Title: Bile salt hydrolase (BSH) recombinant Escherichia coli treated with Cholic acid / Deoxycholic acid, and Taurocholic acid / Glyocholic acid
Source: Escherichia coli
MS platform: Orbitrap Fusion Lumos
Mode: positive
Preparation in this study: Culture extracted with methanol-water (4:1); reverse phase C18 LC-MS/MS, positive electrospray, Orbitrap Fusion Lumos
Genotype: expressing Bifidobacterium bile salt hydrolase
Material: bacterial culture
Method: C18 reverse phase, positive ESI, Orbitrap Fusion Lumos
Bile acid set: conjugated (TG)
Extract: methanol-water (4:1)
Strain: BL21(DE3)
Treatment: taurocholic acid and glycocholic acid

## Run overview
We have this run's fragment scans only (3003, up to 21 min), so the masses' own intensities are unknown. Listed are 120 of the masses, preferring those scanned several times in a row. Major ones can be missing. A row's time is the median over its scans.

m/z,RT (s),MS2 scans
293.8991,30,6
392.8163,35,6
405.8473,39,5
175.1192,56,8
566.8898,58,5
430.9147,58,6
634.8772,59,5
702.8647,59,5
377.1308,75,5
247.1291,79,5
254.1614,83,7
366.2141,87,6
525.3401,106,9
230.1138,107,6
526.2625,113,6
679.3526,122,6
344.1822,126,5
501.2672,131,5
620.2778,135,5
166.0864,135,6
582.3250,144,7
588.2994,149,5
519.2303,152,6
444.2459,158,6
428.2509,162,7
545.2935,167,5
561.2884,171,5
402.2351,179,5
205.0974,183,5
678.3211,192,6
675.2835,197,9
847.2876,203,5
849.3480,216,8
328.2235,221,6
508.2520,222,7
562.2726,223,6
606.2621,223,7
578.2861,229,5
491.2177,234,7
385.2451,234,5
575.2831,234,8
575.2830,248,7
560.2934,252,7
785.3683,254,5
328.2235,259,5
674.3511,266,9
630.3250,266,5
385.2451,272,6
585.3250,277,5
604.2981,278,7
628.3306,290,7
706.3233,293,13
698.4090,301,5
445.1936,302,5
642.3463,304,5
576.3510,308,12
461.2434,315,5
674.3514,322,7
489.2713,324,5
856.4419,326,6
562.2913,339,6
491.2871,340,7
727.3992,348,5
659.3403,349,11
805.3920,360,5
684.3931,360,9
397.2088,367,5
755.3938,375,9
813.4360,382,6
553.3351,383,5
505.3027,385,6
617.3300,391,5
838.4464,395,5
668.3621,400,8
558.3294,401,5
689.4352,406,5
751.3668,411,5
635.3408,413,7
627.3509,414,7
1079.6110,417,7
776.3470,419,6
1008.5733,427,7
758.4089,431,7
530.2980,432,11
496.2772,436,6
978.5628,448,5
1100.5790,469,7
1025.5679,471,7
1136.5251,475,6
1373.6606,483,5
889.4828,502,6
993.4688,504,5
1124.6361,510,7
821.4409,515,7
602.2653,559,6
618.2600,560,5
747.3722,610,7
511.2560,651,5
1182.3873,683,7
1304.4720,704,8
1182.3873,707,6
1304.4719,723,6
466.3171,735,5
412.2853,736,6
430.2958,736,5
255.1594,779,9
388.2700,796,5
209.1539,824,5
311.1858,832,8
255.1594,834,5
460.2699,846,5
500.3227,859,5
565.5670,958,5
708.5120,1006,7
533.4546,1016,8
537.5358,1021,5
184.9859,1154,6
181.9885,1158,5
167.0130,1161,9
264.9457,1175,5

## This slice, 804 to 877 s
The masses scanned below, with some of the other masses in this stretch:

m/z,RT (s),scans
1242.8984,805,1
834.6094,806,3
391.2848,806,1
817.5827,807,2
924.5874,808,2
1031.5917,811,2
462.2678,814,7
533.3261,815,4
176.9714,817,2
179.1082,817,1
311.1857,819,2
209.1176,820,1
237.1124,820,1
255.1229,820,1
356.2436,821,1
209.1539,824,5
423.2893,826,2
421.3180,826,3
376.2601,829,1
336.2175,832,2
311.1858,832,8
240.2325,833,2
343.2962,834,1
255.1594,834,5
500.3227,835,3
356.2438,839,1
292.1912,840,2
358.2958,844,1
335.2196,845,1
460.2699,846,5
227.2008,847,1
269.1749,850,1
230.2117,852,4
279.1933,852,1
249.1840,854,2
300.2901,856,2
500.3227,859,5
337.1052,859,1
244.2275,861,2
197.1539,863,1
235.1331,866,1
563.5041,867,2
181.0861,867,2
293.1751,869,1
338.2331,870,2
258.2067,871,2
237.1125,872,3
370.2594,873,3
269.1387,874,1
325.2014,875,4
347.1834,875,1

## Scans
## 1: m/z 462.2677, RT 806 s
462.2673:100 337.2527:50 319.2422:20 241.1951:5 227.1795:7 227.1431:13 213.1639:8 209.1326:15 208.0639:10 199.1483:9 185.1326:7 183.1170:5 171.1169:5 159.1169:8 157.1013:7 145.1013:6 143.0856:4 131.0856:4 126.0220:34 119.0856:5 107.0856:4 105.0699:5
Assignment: Ion formula probably C26H40NO4S+. Possibly formed in the source. Confidence 0.64.
Peak formulas, by exact mass: m/z 105.0699 C8H9+; m/z 107.0856 C8H11+; m/z 119.0856 C9H11+; m/z 126.0220 C2H8NO3S+; m/z 131.0856 C10H11+; m/z 143.0856 C11H11+; m/z 145.1013 C11H13+; m/z 157.1013 C12H13+; m/z 159.1169 C12H15+; m/z 171.1169 C13H15+; m/z 183.1170 C14H15+; m/z 185.1326 C14H17+; m/z 199.1483 C15H19+; m/z 208.0639 C7H14NO4S+; m/z 209.1326 C16H17+; m/z 213.1639 C16H21+; m/z 227.1431 C16H19O+; m/z 227.1795 C17H23+; m/z 241.1951 C18H25+; m/z 319.2422 C24H31+; m/z 337.2527 C24H33O+; m/z 462.2673 C26H40NO4S+ (precursor)

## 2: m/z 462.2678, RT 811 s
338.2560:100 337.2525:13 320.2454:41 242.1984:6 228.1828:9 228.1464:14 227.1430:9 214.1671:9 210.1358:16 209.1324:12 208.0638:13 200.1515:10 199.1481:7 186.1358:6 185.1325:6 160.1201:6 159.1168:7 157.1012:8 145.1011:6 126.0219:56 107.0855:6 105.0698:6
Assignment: Ion formula probably C26H40NO4S+. Possibly formed in the source. Some main peaks are unassigned, so the spectrum may be mixed.

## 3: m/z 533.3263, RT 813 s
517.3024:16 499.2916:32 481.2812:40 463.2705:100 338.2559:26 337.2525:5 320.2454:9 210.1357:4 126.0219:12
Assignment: Ion formula probably C26H49N2O7S+.

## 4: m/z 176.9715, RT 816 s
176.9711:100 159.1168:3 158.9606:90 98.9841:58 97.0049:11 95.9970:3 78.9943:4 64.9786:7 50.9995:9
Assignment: Tentatively Medronic acid, O=P(O)(O)CP(=O)(O)O (CH6O6P2, [M+H]+). Confidence 0.65.
Possible structures for CH6O6P2 [M+H]+ (probability): Medronic acid, O=P(O)(O)CP(=O)(O)O 0.65; none of these 0.35
Peak formulas, by exact mass: m/z 97.0049 CH6O3P+ (HPO3 lost); m/z 158.9606 CH5O5P2+ (H2O lost); m/z 176.9711 CH7O6P2+ (precursor)

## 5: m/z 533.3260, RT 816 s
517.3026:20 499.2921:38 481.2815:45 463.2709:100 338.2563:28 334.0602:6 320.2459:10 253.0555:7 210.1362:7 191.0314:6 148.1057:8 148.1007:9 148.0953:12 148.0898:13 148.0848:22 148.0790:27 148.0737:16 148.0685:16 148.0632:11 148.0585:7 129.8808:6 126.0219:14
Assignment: Tentatively Taurocholic acid, CC(CCC(=O)NCCS(=O)(=O)O)C1CCC2C3C(O)CC4CC(O)CCC4(C)C3CC(O)C12C (C26H45NO7S, [M+NH4]+). Confidence 0.65.
Possible structures for C26H45NO7S [M+NH4]+ (probability): Taurocholic acid, CC(CCC(=O)NCCS(=O)(=O)O)C1CCC2C3C(O)CC4CC(O)CCC4(C)C3CC(O)C12C 0.65; none of these 0.35
Peak formulas, by exact mass: m/z 126.0219 C2H8NO3S+; m/z 338.2563 C19H34N2O3+•; m/z 463.2709 C23H43O7S+ (C3H6N2 lost)

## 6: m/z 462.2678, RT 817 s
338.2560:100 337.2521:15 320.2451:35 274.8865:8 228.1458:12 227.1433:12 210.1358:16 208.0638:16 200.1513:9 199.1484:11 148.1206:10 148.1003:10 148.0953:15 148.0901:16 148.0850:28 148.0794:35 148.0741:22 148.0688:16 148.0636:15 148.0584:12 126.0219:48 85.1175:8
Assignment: Ion formula probably C26H40NO4S+. A better scan would help confirm this. Some main peaks are unassigned, so the spectrum may be mixed.

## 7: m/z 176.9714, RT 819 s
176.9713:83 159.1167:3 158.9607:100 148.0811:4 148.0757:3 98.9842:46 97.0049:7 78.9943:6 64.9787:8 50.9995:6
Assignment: Tentatively Medronic acid, O=P(O)(O)CP(=O)(O)O (CH6O6P2, [M+H]+). Confidence 0.64.
Possible structures for CH6O6P2 [M+H]+ (probability): Medronic acid, O=P(O)(O)CP(=O)(O)O 0.64; none of these 0.36
Peak formulas, by exact mass: m/z 97.0049 CH6O3P+ (HPO3 lost); m/z 158.9607 CH5O5P2+ (H2O lost); m/z 176.9713 CH7O6P2+ (precursor)

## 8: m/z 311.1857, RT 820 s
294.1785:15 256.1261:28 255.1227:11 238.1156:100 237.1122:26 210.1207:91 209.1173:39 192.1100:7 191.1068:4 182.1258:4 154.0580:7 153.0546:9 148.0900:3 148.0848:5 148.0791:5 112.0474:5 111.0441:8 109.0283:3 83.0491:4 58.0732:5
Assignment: Ion formula probably C17H27O5+. A better scan would help confirm this. Some main peaks are unassigned, so the spectrum may be mixed.

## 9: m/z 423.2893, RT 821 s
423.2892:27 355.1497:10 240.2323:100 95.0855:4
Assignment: Likely CCCCCCCCCCCC(=O)NCCC[N+](C)(C)CC(O)CS(=O)(=O)[O-] or a close isomer (C20H42N2O5S, [M+H]+). Confidence 0.81. Likely class: Fatty Acyls.
Peak formulas, by exact mass: m/z 95.0855 C7H11+; m/z 240.2323 C15H30NO+; m/z 423.2892 C20H43N2O5S+ (precursor)

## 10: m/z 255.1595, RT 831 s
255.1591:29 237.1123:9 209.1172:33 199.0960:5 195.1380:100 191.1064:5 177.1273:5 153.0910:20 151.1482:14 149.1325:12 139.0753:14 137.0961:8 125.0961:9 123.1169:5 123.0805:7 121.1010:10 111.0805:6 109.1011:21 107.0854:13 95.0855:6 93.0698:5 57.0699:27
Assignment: Likely formula C14H22O4 ([M+H]+, ion C14H23O4+). Confidence 0.86.
Peak formulas, by exact mass: m/z 57.0699 C4H9+; m/z 93.0698 C7H9+; m/z 95.0855 C7H11+; m/z 107.0854 C8H11+; m/z 109.1011 C8H13+; m/z 111.0805 C7H11O+; m/z 121.1010 C9H13+; m/z 123.0805 C8H11O+; m/z 123.1169 C9H15+; m/z 125.0961 C8H13O+; m/z 137.0961 C9H13O+; m/z 139.0753 C8H11O2+; m/z 149.1325 C11H17+; m/z 151.1482 C11H19+; m/z 153.0910 C9H13O2+; m/z 177.1273 C12H17O+ (C2H6O3 lost); m/z 191.1064 C12H15O2+; m/z 195.1380 C12H19O2+ (C2H4O2 lost); m/z 199.0960 C10H15O4+ (C4H8 lost); m/z 209.1172 C12H17O3+ (C2H6O lost); m/z 255.1591 C14H23O4+ (precursor)

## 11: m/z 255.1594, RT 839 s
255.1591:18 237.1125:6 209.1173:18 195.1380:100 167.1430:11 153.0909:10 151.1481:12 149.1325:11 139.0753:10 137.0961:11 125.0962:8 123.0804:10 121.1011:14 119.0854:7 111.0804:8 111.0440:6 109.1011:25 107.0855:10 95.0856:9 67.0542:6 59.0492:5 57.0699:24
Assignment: Composition C14H23O4+; not identified further. Confidence 0.99.
Peak formulas, by exact mass: m/z 57.0699 C4H9+; m/z 59.0492 C3H7O+; m/z 67.0542 C5H7+; m/z 95.0856 C7H11+; m/z 107.0855 C8H11+; m/z 109.1011 C8H13+; m/z 111.0440 C6H7O2+; m/z 111.0804 C7H11O+; m/z 119.0854 C9H11+; m/z 121.1011 C9H13+; m/z 123.0804 C8H11O+; m/z 125.0962 C8H13O+; m/z 137.0961 C9H13O+; m/z 139.0753 C8H11O2+; m/z 149.1325 C11H17+; m/z 151.1481 C11H19+; m/z 153.0909 C9H13O2+; m/z 167.1430 C11H19O+ (C3H4O3 lost); m/z 195.1380 C12H19O2+ (C2H4O2 lost); m/z 209.1173 C12H17O3+ (C2H6O lost); m/z 255.1591 C14H23O4+ (precursor)

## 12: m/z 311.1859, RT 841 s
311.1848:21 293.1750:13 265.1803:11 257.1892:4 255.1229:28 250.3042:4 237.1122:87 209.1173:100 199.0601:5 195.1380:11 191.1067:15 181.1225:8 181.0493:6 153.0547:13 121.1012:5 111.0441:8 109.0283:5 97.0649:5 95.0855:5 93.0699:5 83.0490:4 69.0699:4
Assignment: Ion formula probably C17H27O5+. Confidence 0.83.
Peak formulas, by exact mass: m/z 93.0699 C7H9+; m/z 95.0855 C7H11+; m/z 97.0649 C6H9O+; m/z 109.0283 C6H5O2+; m/z 111.0441 C6H7O2+; m/z 121.1012 C9H13+; m/z 153.0547 C8H9O3+; m/z 181.0493 C9H9O4+; m/z 181.1225 C11H17O2+; m/z 191.1067 C12H15O2+; m/z 195.1380 C12H19O2+; m/z 199.0601 C9H11O5+; m/z 209.1173 C12H17O3+; m/z 237.1122 C13H17O4+ (C4H10O lost); m/z 255.1229 C13H19O5+ (C4H8 lost); m/z 265.1803 C16H25O3+ (CH2O2 lost); m/z 293.1750 C17H25O4+ (H2O lost); m/z 311.1848 C17H27O5+ (precursor)

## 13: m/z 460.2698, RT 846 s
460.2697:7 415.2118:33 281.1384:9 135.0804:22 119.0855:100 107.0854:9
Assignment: Precursor ion composition C26H38NO6+; no structure assigned.
Peak formulas, by exact mass: m/z 107.0854 C8H11+; m/z 119.0855 C9H11+; m/z 135.0804 C9H11O+; m/z 281.1384 C15H21O5+; m/z 415.2118 C24H31O6+ (C2H7N lost); m/z 460.2697 C26H38NO6+ (precursor)

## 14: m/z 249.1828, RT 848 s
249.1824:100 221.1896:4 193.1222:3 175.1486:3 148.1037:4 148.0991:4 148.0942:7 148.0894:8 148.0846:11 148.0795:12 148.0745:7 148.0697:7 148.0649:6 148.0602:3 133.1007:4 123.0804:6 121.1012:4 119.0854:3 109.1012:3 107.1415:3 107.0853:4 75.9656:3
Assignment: Composition C14H26NaO2+; not identified further. This ion alone may not settle the call.

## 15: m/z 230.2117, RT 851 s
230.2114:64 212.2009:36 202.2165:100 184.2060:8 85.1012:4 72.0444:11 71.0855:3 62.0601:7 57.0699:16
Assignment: Likely formula C13H27NO2 ([M+H]+, ion C13H28NO2+). Confidence 0.96.
Peak formulas, by exact mass: m/z 57.0699 C4H9+; m/z 62.0601 C2H8NO+; m/z 72.0444 C3H6NO+; m/z 85.1012 C6H13+; m/z 184.2060 C12H26N+ (CH2O2 lost); m/z 202.2165 C12H28NO+ (CO lost); m/z 212.2009 C13H26NO+ (H2O lost); m/z 230.2114 C13H28NO2+ (precursor)

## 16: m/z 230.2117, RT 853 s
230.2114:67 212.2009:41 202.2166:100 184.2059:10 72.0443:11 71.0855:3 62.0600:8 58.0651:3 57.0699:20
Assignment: Likely formula C13H27NO2 ([M+H]+, ion C13H28NO2+). Confidence 0.95.
Peak formulas, by exact mass: m/z 57.0699 C4H9+; m/z 62.0600 C2H8NO+; m/z 72.0443 C3H6NO+; m/z 184.2059 C12H26N+ (CH2O2 lost); m/z 202.2166 C12H28NO+ (CO lost); m/z 212.2009 C13H26NO+ (H2O lost); m/z 230.2114 C13H28NO2+ (precursor)

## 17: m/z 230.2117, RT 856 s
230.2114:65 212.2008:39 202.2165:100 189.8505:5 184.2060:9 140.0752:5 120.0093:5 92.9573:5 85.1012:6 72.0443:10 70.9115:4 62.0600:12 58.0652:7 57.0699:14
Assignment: Likely formula C13H27NO2 ([M+H]+, ion C13H28NO2+). Confidence 0.94.
Peak formulas, by exact mass: m/z 57.0699 C4H9+; m/z 58.0652 C3H8N+; m/z 62.0600 C2H8NO+; m/z 72.0443 C3H6NO+; m/z 85.1012 C6H13+; m/z 184.2060 C12H26N+ (CH2O2 lost); m/z 202.2165 C12H28NO+ (CO lost); m/z 212.2008 C13H26NO+ (H2O lost); m/z 230.2114 C13H28NO2+ (precursor)

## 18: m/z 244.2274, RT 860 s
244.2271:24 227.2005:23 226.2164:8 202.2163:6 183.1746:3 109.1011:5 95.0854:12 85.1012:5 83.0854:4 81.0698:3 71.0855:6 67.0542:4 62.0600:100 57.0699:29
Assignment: Neutral formula C14H29NO2 ([M+H]+); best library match N-lauroylethanolamine, SMILES CCCCCCCCCCCC(=O)NCCO. Lipid shorthand: NAE 12:0. The spectrum does not place double bonds or branches.
Peak formulas, by exact mass: m/z 57.0699 C4H9+; m/z 62.0600 C2H8NO+; m/z 67.0542 C5H7+; m/z 71.0855 C5H11+; m/z 81.0698 C6H9+; m/z 95.0854 C7H11+; m/z 109.1011 C8H13+; m/z 183.1746 C12H23O+ (C2H7NO lost); m/z 226.2164 C14H28NO+ (H2O lost); m/z 227.2005 C14H27O2+ (NH3 lost); m/z 244.2271 C14H30NO2+ (precursor)

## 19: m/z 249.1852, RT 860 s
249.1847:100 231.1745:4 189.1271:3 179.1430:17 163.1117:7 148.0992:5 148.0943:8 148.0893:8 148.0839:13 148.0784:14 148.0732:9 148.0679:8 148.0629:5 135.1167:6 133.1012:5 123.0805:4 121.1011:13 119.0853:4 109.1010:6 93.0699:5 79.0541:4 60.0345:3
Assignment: Composition C16H25O2+; not identified further. Confidence 0.99.
Peak formulas, by exact mass: m/z 79.0541 C6H7+; m/z 93.0699 C7H9+; m/z 109.1010 C8H13+; m/z 119.0853 C9H11+; m/z 121.1011 C9H13+; m/z 123.0805 C8H11O+; m/z 133.1012 C10H13+; m/z 135.1167 C10H15+; m/z 163.1117 C11H15O+ (C5H10O lost); m/z 179.1430 C12H19O+ (C4H6O lost); m/z 189.1271 C13H17O+ (C3H8O lost); m/z 231.1745 C16H23O+ (H2O lost); m/z 249.1847 C16H25O2+ (precursor)

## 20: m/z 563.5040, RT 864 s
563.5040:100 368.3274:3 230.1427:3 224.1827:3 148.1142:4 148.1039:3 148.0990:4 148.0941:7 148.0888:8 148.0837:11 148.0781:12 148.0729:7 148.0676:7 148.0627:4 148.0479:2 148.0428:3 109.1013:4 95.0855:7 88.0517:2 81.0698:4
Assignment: Ion formula probably C36H67O4+. The call may need more than this one scan.

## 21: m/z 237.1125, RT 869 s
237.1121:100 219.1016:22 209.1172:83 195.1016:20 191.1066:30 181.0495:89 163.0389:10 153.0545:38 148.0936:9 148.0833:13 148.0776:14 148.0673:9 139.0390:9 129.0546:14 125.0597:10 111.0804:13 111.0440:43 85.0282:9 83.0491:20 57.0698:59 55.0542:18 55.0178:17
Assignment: Composition C13H17O4+; not identified further. Confidence 0.99.
Peak formulas, by exact mass: m/z 55.0178 C3H3O+; m/z 55.0542 C4H7+; m/z 57.0698 C4H9+; m/z 83.0491 C5H7O+; m/z 85.0282 C4H5O2+; m/z 111.0440 C6H7O2+; m/z 111.0804 C7H11O+; m/z 125.0597 C7H9O2+; m/z 129.0546 C6H9O3+; m/z 139.0390 C7H7O3+ (C6H10O lost); m/z 153.0545 C8H9O3+ (C5H8O lost); m/z 163.0389 C9H7O3+ (C4H10O lost); m/z 181.0495 C9H9O4+ (C4H8 lost); m/z 191.1066 C12H15O2+ (CH2O2 lost); m/z 195.1016 C11H15O3+ (C2H2O lost); m/z 209.1172 C12H17O3+ (CO lost); m/z 219.1016 C13H15O3+ (H2O lost); m/z 237.1121 C13H17O4+ (precursor)

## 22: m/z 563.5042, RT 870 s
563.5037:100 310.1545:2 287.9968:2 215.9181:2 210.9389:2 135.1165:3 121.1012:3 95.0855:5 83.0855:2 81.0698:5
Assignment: Composition C36H67O4+; not identified further. Confidence 0.94.
Peak formulas, by exact mass: m/z 81.0698 C6H9+; m/z 83.0855 C6H11+; m/z 95.0855 C7H11+; m/z 121.1012 C9H13+; m/z 135.1165 C10H15+; m/z 563.5037 C36H67O4+ (precursor)

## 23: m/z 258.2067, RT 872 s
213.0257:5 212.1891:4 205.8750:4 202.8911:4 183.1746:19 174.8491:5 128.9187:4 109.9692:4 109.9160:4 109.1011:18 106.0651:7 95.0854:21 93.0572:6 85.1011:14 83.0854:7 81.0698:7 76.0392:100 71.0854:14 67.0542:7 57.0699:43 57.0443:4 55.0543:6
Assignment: Tentative: N-Lauroylglycine (C14H27NO3, [M+H]+), CCCCCCCCCCCC(=O)NCC(=O)O, or a close isomer. Branching and double-bond position are not determined by this spectrum.
Peak formulas, by exact mass: m/z 55.0543 C4H7+; m/z 57.0699 C4H9+; m/z 67.0542 C5H7+; m/z 71.0854 C5H11+; m/z 76.0392 C2H6NO2+; m/z 81.0698 C6H9+; m/z 83.0854 C6H11+; m/z 85.1011 C6H13+; m/z 95.0854 C7H11+; m/z 109.1011 C8H13+

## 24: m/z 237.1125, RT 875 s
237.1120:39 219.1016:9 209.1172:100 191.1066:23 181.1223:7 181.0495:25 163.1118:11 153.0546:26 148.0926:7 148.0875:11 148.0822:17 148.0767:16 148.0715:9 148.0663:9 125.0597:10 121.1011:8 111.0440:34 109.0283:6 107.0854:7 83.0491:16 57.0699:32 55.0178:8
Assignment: Composition C13H17O4+; not identified further. Confidence 0.99.
Peak formulas, by exact mass: m/z 55.0178 C3H3O+; m/z 57.0699 C4H9+; m/z 83.0491 C5H7O+; m/z 107.0854 C8H11+; m/z 109.0283 C6H5O2+; m/z 111.0440 C6H7O2+; m/z 121.1011 C9H13+; m/z 125.0597 C7H9O2+; m/z 153.0546 C8H9O3+ (C5H8O lost); m/z 163.1118 C11H15O+ (C2H2O3 lost); m/z 181.0495 C9H9O4+ (C4H8 lost); m/z 181.1223 C11H17O2+ (C2O2 lost); m/z 191.1066 C12H15O2+ (CH2O2 lost); m/z 209.1172 C12H17O3+ (CO lost); m/z 219.1016 C13H15O3+ (H2O lost); m/z 237.1120 C13H17O4+ (precursor)

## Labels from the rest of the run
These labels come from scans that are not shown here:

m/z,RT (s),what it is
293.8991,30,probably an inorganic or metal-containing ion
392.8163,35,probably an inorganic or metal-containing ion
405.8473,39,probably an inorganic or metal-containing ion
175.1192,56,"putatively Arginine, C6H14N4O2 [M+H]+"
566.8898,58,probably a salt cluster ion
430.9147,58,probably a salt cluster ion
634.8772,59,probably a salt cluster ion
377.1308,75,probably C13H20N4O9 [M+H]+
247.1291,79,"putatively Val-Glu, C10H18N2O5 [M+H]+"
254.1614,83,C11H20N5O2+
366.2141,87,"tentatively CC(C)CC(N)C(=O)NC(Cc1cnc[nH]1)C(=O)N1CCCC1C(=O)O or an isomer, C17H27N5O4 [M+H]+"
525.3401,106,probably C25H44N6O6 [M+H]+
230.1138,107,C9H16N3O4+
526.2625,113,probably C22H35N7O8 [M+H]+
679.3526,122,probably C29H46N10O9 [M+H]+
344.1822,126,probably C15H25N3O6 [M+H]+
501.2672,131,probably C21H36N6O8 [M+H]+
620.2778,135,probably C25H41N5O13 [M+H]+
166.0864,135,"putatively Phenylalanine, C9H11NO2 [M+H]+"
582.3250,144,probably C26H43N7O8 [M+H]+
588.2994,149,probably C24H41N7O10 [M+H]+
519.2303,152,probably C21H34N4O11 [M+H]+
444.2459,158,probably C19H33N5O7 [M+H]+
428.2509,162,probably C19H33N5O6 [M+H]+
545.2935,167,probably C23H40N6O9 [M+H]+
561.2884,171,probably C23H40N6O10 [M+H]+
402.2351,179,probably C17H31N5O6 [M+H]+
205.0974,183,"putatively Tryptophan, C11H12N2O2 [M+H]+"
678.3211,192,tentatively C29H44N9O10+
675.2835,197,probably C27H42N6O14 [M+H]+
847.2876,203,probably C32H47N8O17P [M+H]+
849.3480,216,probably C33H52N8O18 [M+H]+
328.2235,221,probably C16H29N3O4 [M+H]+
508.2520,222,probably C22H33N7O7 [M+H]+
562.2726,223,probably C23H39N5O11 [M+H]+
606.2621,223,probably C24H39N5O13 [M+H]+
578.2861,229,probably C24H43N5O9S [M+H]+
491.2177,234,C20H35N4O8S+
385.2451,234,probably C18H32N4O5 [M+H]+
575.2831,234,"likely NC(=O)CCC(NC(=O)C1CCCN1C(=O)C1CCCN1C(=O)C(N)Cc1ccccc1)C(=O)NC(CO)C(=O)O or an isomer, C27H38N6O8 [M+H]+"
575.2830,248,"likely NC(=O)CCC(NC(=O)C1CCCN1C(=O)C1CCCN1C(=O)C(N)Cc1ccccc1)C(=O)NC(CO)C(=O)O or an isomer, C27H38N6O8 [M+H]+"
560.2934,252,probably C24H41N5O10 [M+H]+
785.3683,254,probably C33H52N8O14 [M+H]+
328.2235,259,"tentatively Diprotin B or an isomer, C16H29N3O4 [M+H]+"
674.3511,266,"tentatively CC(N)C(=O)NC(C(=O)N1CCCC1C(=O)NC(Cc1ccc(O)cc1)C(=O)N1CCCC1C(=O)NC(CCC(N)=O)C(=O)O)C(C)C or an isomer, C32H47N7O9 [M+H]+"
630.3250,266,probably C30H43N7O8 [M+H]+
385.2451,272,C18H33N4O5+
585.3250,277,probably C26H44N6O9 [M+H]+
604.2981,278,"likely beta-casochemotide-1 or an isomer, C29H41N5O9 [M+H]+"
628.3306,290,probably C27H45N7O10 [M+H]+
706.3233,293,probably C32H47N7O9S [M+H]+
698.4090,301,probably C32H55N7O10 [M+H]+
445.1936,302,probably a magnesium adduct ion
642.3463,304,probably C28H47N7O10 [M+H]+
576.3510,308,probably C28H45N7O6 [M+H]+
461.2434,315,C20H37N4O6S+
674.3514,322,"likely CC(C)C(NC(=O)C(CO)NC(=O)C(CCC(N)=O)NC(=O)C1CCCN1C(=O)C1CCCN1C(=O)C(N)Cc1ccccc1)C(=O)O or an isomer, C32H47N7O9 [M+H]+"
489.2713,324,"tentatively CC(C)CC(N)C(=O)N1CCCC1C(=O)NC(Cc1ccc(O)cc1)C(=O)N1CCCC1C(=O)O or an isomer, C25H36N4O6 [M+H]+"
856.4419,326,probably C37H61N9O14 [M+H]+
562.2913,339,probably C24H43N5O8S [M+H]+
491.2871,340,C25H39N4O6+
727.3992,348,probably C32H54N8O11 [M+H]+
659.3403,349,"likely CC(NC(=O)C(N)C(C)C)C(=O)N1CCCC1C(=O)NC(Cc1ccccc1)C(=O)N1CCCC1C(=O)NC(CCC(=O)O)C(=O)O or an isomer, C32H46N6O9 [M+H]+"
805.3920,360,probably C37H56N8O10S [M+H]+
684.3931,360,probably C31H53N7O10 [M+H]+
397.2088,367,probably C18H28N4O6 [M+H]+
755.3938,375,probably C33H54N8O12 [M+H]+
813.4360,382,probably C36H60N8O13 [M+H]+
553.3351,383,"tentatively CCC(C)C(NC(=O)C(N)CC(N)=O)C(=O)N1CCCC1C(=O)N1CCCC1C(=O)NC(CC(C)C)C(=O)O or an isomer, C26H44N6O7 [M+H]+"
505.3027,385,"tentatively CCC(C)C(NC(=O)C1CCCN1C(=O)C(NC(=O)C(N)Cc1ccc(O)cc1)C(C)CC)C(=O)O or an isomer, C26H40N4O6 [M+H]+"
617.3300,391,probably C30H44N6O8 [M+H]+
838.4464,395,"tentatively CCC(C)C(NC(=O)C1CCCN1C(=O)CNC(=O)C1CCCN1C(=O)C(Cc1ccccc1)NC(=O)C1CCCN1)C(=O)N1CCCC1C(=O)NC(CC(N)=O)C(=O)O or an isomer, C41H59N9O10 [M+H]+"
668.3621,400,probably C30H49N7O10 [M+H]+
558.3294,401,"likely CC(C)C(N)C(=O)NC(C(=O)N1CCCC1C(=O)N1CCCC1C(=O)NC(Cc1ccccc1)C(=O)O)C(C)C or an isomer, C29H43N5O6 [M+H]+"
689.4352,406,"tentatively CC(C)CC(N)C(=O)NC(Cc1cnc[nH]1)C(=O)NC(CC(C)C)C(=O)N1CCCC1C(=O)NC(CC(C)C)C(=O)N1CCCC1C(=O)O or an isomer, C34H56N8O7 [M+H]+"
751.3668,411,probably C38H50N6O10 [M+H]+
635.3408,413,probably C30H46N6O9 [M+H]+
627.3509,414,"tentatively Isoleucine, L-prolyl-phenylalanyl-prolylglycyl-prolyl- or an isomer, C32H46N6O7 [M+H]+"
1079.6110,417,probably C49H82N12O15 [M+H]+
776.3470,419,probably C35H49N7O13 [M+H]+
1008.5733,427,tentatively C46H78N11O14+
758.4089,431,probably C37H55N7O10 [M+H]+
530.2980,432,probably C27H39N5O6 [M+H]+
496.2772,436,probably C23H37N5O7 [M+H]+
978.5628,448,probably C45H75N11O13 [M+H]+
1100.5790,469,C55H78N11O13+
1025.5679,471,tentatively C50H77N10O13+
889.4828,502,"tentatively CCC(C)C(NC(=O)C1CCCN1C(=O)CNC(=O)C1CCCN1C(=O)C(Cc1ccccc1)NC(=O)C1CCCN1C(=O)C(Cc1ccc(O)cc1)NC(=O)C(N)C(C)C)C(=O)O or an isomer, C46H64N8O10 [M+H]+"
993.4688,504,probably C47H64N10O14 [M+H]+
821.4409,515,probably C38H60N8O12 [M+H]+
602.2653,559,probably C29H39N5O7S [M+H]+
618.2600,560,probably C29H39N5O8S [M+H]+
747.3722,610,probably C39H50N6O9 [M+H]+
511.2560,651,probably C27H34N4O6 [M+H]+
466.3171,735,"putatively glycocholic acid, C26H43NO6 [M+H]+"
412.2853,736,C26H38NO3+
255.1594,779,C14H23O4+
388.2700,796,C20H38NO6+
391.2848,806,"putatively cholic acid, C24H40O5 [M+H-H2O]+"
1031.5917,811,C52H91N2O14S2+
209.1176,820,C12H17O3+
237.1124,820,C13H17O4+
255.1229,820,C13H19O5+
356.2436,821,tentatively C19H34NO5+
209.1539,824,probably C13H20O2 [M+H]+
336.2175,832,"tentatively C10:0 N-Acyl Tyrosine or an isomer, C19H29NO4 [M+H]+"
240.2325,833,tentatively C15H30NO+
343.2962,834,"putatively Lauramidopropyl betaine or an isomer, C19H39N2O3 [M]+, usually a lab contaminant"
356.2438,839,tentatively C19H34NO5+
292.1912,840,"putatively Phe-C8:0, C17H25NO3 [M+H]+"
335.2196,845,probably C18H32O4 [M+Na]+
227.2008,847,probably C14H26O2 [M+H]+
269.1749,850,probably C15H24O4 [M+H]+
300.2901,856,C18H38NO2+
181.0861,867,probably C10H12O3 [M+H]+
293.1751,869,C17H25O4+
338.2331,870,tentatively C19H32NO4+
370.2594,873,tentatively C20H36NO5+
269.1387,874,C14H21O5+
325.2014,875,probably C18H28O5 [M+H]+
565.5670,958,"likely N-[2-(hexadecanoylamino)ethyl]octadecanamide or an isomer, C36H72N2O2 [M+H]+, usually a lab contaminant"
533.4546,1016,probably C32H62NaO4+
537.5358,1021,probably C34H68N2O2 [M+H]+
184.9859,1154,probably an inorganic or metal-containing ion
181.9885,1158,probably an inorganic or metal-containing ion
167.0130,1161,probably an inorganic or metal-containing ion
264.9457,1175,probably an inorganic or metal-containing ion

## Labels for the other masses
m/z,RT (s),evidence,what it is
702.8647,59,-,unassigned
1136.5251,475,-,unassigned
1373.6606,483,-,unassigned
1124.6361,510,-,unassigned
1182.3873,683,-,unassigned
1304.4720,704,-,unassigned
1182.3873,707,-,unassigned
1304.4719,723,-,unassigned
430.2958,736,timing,probably [M+H-2H2O]+ of the molecule that gives 466.3171 (putatively glycocholic acid)
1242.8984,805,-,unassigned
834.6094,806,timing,probably [2M+NH4]+ of the molecule that gives 391.2848 (putatively cholic acid)
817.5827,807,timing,probably [2M+H]+ of the molecule that gives 391.2848 (putatively cholic acid)
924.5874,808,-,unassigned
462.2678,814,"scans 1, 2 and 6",tentatively C26H40NO4S+
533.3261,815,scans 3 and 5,"tentatively Taurocholic acid, C26H45NO7S [M+NH4]+"
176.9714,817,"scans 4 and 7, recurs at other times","tentatively Medronic acid, CH6O6P2 [M+H]+ (perhaps background, or a peak's tail)"
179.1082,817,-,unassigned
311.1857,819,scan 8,tentatively C17H27O5+ (the spectrum may be mixed)
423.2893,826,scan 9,"likely CCCCCCCCCCCC(=O)NCCC[N+](C)(C)CC(O)CS(=O)(=O)[O-] or an isomer, C20H42N2O5S [M+H]+, usually a lab contaminant"
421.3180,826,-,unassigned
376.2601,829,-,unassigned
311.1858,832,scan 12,tentatively C17H27O5+
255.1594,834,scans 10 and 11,probably C14H22O4 [M+H]+
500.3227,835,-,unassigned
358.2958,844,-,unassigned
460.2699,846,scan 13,C26H38NO6+
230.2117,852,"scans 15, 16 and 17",probably C13H27NO2 [M+H]+
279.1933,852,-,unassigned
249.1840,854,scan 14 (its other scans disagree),probably C14H26NaO2+
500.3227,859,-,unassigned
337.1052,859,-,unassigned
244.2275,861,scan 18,"putatively N-lauroylethanolamine or an isomer, C14H29NO2 [M+H]+"
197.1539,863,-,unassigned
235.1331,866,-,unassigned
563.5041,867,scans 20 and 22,tentatively C36H67O4+
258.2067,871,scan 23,"tentatively N-Lauroylglycine or an isomer, C14H27NO3 [M+H]+"
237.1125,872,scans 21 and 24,C13H17O4+
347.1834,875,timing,probably [M+Na]+ of the molecule that gives 325.2014 (C18H28O5)
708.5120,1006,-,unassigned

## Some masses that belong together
- At 735 s, 2 masses probably come from one molecule, putatively glycocholic acid (C26H43NO6): 466.3171 [M+H]+ and 430.2958 [M+H-2H2O]+.
- At 806 s, 3 masses probably come from one molecule, putatively cholic acid (C24H40O5): 391.2848 [M+H-H2O]+, 817.5827 [2M+H]+ and 834.6094 [2M+NH4]+.
- At 875 s, 2 masses probably come from one molecule, C18H28O5: 325.2014 [M+H]+ and 347.1834 [M+Na]+.